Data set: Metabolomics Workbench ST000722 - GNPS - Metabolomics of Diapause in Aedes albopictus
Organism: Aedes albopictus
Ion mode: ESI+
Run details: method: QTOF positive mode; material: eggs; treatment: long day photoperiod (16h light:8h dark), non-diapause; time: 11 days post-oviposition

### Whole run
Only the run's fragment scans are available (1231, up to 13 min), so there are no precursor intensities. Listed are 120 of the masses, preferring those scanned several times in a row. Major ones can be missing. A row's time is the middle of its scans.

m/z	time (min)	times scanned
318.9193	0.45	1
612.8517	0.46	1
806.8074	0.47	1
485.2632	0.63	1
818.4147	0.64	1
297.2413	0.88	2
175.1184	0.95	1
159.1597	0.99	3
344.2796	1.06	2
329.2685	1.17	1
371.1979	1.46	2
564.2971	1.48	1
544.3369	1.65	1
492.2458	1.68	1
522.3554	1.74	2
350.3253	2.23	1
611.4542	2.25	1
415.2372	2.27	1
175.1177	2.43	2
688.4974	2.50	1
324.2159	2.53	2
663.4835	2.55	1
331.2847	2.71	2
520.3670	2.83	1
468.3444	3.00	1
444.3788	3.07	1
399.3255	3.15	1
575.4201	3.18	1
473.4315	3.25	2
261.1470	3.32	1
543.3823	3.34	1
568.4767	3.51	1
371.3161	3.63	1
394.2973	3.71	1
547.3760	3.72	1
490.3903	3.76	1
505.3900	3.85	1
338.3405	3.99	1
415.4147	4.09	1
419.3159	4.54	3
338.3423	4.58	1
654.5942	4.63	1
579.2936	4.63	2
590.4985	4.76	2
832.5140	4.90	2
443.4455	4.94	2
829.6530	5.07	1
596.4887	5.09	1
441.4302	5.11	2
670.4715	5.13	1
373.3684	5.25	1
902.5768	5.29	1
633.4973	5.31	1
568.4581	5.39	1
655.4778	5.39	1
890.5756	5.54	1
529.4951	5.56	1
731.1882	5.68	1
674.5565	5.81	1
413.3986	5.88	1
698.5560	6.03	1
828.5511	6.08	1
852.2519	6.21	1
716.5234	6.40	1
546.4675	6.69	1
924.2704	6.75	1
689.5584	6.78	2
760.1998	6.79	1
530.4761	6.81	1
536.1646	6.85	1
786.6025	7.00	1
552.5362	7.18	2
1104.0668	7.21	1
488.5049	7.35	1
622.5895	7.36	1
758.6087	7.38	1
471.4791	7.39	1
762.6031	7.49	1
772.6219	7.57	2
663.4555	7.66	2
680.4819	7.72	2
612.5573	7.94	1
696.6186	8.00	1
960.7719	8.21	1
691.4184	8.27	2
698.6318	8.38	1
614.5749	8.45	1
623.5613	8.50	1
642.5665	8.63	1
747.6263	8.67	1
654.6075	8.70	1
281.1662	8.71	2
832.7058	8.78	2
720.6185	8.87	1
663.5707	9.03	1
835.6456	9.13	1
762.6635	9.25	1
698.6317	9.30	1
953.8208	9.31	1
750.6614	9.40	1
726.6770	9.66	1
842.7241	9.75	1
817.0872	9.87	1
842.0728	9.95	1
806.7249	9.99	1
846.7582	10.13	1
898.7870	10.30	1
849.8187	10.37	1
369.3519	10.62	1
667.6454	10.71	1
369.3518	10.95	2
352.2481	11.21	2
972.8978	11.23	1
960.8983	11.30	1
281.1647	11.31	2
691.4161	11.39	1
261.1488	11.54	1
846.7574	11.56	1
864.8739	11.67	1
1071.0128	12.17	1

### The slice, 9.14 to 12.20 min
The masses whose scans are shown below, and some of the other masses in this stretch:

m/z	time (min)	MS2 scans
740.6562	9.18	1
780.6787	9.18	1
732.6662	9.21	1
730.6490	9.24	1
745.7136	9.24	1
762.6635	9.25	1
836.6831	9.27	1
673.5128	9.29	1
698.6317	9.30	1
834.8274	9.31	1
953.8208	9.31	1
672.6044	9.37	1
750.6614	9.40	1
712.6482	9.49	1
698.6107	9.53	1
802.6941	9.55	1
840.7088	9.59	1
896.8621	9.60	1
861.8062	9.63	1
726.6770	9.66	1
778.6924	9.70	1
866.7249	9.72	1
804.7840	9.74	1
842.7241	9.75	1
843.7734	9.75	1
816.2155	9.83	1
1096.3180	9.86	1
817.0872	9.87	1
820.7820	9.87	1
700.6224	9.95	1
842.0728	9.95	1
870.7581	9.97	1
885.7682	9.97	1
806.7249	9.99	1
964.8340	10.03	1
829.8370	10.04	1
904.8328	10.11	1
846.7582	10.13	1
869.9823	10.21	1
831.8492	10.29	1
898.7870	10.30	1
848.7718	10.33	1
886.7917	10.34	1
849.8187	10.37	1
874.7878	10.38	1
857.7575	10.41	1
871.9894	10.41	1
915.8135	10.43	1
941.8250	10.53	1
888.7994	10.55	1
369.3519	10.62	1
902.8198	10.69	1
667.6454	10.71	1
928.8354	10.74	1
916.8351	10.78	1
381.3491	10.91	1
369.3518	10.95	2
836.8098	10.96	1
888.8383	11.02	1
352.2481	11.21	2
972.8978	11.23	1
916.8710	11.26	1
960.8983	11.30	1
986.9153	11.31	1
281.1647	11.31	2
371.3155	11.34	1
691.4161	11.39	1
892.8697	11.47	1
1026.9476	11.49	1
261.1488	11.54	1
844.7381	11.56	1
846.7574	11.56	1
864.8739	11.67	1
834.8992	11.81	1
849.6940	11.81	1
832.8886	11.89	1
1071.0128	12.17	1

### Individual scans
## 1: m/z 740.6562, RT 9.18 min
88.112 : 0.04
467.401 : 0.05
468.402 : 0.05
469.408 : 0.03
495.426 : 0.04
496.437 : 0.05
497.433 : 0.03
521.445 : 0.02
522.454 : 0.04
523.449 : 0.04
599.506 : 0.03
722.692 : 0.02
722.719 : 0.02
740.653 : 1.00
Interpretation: Small ions: 88.112 C5H14N+.

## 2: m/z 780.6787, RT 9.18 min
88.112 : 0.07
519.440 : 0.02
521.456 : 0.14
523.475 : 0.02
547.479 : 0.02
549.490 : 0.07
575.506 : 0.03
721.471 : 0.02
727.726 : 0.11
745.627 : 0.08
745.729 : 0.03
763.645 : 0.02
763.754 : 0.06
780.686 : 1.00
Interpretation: Small ions: 88.112 C5H14N+.

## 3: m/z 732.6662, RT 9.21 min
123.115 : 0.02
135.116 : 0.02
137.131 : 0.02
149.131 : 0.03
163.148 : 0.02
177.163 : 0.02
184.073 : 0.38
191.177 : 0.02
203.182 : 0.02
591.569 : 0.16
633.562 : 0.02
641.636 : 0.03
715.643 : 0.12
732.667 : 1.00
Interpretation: Small ions: 163.148 C12H19+, 149.131 C11H17+.

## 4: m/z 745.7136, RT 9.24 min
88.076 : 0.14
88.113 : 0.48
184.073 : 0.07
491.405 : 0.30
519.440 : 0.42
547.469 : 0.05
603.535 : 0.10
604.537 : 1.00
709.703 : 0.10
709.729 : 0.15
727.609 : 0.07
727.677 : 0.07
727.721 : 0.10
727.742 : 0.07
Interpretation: Small ions: 88.113 C5H14N+, 88.076 C4H10NO+.

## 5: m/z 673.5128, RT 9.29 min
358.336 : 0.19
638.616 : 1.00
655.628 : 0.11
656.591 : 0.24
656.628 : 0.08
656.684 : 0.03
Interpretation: Reads as inorganic or metal-containing ion. This scan alone may not settle the call.

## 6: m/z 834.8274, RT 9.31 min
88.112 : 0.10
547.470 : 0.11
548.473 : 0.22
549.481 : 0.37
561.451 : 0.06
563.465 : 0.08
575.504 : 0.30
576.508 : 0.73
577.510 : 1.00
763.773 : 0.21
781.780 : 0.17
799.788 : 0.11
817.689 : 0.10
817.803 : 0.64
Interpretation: Losses from the precursor: H2O + NH3 to 799.788. Small ions: 88.112 C5H14N+.

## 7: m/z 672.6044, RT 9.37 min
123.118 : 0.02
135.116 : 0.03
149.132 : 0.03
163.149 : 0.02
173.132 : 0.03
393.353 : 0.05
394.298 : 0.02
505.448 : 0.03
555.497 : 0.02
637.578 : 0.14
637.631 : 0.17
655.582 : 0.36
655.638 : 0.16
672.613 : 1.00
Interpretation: Small ions: 173.132 C13H17+, 163.149 C12H19+, 149.132 C11H17+, 123.118 C9H15+.

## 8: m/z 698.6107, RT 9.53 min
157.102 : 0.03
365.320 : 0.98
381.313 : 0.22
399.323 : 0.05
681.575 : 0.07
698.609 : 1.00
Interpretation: Ion C45H80NO4+, likely [M+NH4]+ of C45H76O4; structure open. Likely class: Steroids and steroid derivatives.
Peaks:
- 365.320: C27H41+
- 381.313: C27H41O+
- 399.323: C27H43O2+
- 698.609: C45H80NO4+ precursor
Structure candidates for C45H76O4 [M+NH4]+, most likely first:
- 14% CCCCCCCCC=CCCCCCCCC(=O)OC1CCC2(C)C3CCC4(C)C(C(C)CCCC(C)C)CCC4C34C=CC2(C1)OO4 (in silico)
- 6% CCCCCC=CCC=CCCCCCCCC(=O)OC1CCC2(C)C(=CC(OO)C3C2CCC2(C)C(C(C)CCCC(C)C)CCC32)C1
- 80% something else

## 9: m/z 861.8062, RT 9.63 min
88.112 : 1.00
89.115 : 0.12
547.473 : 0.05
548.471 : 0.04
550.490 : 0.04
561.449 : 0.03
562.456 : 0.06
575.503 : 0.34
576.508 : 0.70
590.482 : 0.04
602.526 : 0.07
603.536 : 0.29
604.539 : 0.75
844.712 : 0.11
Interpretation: Tentative composition C55H106NO5+. The selected precursor is its M+1 isotope peak.

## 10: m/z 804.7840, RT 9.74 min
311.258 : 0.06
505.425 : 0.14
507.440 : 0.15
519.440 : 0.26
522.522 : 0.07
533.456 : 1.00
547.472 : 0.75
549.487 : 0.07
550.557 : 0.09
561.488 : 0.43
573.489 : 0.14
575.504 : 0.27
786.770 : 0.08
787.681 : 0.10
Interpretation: Tentative composition C52H102NO4+. Some main peaks are unassigned, so the spectrum may be mixed.

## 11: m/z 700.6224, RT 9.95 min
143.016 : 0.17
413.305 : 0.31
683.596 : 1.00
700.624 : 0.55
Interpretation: Tentatively octadecyl 3-(3-octadecoxy-3-oxopropyl)sulfanylpropanoate, CCCCCCCCCCCCCCCCCCOC(=O)CCSCCC(=O)OCCCCCCCCCCCCCCCCCC or a related isomer (C42H82O4S, [M+NH4]+).
Peaks:
- 143.016: C6H7O2S+
- 683.596: C42H83O4S+
- 700.624: C42H86NO4S+ precursor

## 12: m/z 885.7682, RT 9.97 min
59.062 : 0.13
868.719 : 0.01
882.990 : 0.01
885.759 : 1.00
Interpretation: Tentative composition C55H101N2O6+. Another ion of the same compound would help confirm this.

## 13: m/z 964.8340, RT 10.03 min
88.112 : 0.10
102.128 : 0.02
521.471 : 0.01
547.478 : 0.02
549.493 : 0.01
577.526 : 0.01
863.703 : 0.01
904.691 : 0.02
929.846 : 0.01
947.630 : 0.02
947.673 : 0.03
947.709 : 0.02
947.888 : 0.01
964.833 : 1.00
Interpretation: Tentative composition C62H110NO6+.
Peaks:
- 88.112: C5H14N+
- 102.128: C6H16N+
- 549.493: C38H63NO+•
- 964.833: C62H110NO6+ precursor

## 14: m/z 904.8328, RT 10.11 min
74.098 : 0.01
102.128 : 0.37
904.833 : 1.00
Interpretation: Tentative composition C57H110NO6+.

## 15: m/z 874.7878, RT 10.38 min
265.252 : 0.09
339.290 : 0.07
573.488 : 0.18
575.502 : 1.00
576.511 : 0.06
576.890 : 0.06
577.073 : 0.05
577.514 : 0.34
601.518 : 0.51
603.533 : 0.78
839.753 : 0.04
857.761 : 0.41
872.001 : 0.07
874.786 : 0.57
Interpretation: triacylglycerol; TG 52:3; C55H100O6; [M+NH4]+. Only the total of carbons and double bonds is known.
Peaks:
- 265.252: C18H33O+
- 339.290: C21H39O3+
- 573.488: C37H65O4+
- 575.502: C37H67O4+
- 601.518: C39H69O4+
- 603.533: C39H71O4+
- 857.761: C55H101O6+
- 874.786: C55H104NO6+ precursor

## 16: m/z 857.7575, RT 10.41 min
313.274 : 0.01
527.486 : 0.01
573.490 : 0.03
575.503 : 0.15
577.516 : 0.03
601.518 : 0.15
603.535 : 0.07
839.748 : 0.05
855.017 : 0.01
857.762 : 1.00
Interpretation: Appears at about the same time as scan 15, and together they fit one molecule, C55H100O6, as [M+NH4]+ there and [M+H]+ here. That would make the ion C55H101O6+.
Peaks:
- 313.274: C19H37O3+
- 573.490: C37H65O4+
- 575.503: C37H67O4+
- 577.516: C37H69O4+
- 601.518: C39H69O4+
- 603.535: C39H71O4+
- 839.748: C55H99O5+
- 857.762: C55H101O6+ precursor

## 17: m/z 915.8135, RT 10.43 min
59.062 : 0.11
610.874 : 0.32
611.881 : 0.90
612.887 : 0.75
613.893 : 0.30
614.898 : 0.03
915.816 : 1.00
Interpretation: Tentative composition C57H107N2O6+. Another ion of the same compound would help confirm this. Some main peaks are unassigned, so the spectrum may be mixed.

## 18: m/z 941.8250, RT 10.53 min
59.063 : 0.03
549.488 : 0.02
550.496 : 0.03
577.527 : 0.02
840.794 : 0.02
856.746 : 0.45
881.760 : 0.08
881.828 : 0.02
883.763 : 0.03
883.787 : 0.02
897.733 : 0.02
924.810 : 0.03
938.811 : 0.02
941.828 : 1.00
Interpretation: Tentative composition C59H109N2O6+. Another ion of the same compound would help confirm this.
Peaks:
- 549.488: C35H65O4+
- 550.496: C38H64NO+
- 577.527: C36H69N2O3+
- 856.746: C55H100O6+•
- 881.760: C57H101O6+
- 883.787: C56H103N2O5+
- 941.828: C59H109N2O6+ precursor

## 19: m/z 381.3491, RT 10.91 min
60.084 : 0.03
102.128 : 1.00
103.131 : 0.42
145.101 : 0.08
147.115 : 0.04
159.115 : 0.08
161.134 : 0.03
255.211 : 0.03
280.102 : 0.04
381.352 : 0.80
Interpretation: Small ions: 145.101 C11H13+, 102.128 C6H16N+.

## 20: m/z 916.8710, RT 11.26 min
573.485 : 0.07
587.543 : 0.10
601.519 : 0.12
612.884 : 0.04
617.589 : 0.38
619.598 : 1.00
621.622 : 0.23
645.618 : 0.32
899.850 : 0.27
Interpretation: Tentative composition C59H114NO5+.
Peaks:
- 617.589: C41H77O3+
- 619.598: C41H79O3+
- 645.618: C43H81O3+

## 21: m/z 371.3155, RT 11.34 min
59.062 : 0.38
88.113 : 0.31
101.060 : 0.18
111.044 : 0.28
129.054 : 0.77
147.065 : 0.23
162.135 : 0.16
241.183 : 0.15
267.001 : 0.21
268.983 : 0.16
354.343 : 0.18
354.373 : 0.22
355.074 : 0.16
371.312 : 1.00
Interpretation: Tentative composition C22H43O4+.

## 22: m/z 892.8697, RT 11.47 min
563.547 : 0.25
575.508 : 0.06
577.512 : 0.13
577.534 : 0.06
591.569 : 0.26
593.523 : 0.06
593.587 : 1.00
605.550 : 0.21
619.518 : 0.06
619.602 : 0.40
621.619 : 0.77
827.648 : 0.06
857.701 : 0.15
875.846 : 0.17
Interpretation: Tentative composition C57H114NO5+.
Peaks:
- 591.569: C39H75O3+
- 593.587: C39H77O3+
- 619.602: C41H79O3+
- 621.619: C41H81O3+
- 875.846: C57H111O5+

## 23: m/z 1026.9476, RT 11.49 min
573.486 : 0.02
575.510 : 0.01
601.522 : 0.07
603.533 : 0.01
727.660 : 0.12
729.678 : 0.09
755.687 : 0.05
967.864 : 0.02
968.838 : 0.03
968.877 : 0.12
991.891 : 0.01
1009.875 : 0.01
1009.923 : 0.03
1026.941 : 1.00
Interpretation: Tentative composition C66H124NO6+.
Peaks:
- 573.486: C37H65O4+
- 601.522: C39H69O4+
- 603.533: C39H71O4+
- 727.660: C48H87O4+
- 729.678: C48H89O4+
- 755.687: C50H91O4+
- 967.864: C63H115O6+
- 968.877: C63H116O6+•
- 1026.941: C66H124NO6+ precursor

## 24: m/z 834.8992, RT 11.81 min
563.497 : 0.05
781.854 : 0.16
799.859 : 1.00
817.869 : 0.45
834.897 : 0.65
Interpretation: Losses from the precursor: NH3 to 817.869, H2O + NH3 to 799.859.

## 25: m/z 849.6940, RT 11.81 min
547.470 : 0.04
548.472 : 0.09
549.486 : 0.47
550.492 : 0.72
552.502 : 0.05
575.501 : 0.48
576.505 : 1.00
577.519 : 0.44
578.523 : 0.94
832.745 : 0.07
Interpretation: Tentative composition C53H94NaO6+.

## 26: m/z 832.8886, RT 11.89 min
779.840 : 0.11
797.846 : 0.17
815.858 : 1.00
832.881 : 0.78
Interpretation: Tentative composition C56H114NO2+.
Peaks:
- 779.840: C56H107+
- 797.846: C56H109O+
- 815.858: C56H111O2+
- 832.881: C56H114NO2+ precursor

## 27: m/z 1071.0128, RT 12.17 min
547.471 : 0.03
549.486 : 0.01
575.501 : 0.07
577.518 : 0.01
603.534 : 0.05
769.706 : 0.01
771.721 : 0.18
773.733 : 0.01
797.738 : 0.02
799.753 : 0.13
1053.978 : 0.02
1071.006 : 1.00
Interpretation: Tentative composition C69H132NO6+.
Peaks:
- 603.534: C39H71O4+
- 769.706: C51H93O4+
- 771.721: C51H95O4+
- 773.733: C51H97O4+
- 797.738: C53H97O4+
- 799.753: C53H99O4+
- 1053.978: C69H129O6+
- 1071.006: C69H132NO6+ precursor

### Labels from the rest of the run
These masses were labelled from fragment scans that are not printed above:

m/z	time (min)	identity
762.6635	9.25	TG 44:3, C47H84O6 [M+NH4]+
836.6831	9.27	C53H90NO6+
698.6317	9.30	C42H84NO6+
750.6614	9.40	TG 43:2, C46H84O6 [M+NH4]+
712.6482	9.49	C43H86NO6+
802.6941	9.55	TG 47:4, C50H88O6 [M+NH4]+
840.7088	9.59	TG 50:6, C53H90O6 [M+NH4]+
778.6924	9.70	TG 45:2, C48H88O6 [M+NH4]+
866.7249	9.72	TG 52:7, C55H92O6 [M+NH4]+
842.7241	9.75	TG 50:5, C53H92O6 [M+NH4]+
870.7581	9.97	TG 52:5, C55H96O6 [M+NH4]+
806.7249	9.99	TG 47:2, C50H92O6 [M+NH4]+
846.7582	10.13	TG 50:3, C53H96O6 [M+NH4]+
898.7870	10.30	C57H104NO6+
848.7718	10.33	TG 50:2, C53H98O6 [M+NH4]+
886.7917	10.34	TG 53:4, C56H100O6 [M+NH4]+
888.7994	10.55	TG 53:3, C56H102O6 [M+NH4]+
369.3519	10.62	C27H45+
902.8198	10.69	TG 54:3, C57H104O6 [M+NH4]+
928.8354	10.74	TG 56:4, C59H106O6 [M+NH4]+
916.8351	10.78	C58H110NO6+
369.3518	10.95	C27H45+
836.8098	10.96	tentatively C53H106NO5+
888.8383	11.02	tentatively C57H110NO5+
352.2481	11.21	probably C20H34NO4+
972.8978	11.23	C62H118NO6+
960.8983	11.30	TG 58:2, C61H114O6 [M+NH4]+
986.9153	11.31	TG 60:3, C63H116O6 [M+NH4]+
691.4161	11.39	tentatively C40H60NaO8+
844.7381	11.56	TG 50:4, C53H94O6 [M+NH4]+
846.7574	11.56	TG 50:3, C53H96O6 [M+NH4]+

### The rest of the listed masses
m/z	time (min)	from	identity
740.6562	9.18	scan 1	unknown
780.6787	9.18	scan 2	unknown
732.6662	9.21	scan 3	unknown
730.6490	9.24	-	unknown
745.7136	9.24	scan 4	unknown
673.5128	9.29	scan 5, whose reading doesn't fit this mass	unknown
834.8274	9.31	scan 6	unknown
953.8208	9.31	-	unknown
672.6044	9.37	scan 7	unknown
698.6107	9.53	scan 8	probably C45H76O4 [M+NH4]+
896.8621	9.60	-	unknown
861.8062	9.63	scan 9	perhaps an isotope peak of C55H106NO5+
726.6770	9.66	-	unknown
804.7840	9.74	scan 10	tentatively C52H102NO4+ (the spectrum may be mixed)
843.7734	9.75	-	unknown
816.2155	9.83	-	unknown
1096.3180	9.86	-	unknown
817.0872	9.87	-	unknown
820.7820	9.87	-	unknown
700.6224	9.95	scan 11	tentatively octadecyl 3-(3-octadecoxy-3-oxopropyl)sulfanylpropanoate or an isomer, C42H82O4S [M+NH4]+, usually a lab contaminant
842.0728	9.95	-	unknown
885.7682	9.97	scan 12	tentatively C55H101N2O6+
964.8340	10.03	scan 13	tentatively C62H110NO6+
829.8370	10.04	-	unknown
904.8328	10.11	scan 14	tentatively C57H110NO6+
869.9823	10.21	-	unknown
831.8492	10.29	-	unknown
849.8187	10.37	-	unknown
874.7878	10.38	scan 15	TG 52:3, C55H100O6 [M+NH4]+
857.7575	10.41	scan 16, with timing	probably [M+H]+ of the molecule that gives 874.7878 (TG 52:3)
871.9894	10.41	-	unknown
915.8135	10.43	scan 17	tentatively C57H107N2O6+ (the spectrum may be mixed)
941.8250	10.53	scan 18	tentatively C59H109N2O6+
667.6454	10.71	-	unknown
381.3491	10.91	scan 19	unknown
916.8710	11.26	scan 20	tentatively C59H114NO5+
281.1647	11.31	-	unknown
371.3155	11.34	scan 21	tentatively C22H43O4+
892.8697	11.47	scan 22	tentatively C57H114NO5+
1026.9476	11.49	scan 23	tentatively C66H124NO6+
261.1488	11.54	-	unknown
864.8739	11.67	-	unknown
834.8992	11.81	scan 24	unknown
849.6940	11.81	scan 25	tentatively C53H94NaO6+
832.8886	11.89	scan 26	tentatively C56H114NO2+
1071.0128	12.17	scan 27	tentatively C69H132NO6+

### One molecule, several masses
- At 10.38 min, 2 masses probably come from one molecule, TG 52:3 (C55H100O6): 874.7878 [M+NH4]+ and 857.7575 [M+H]+.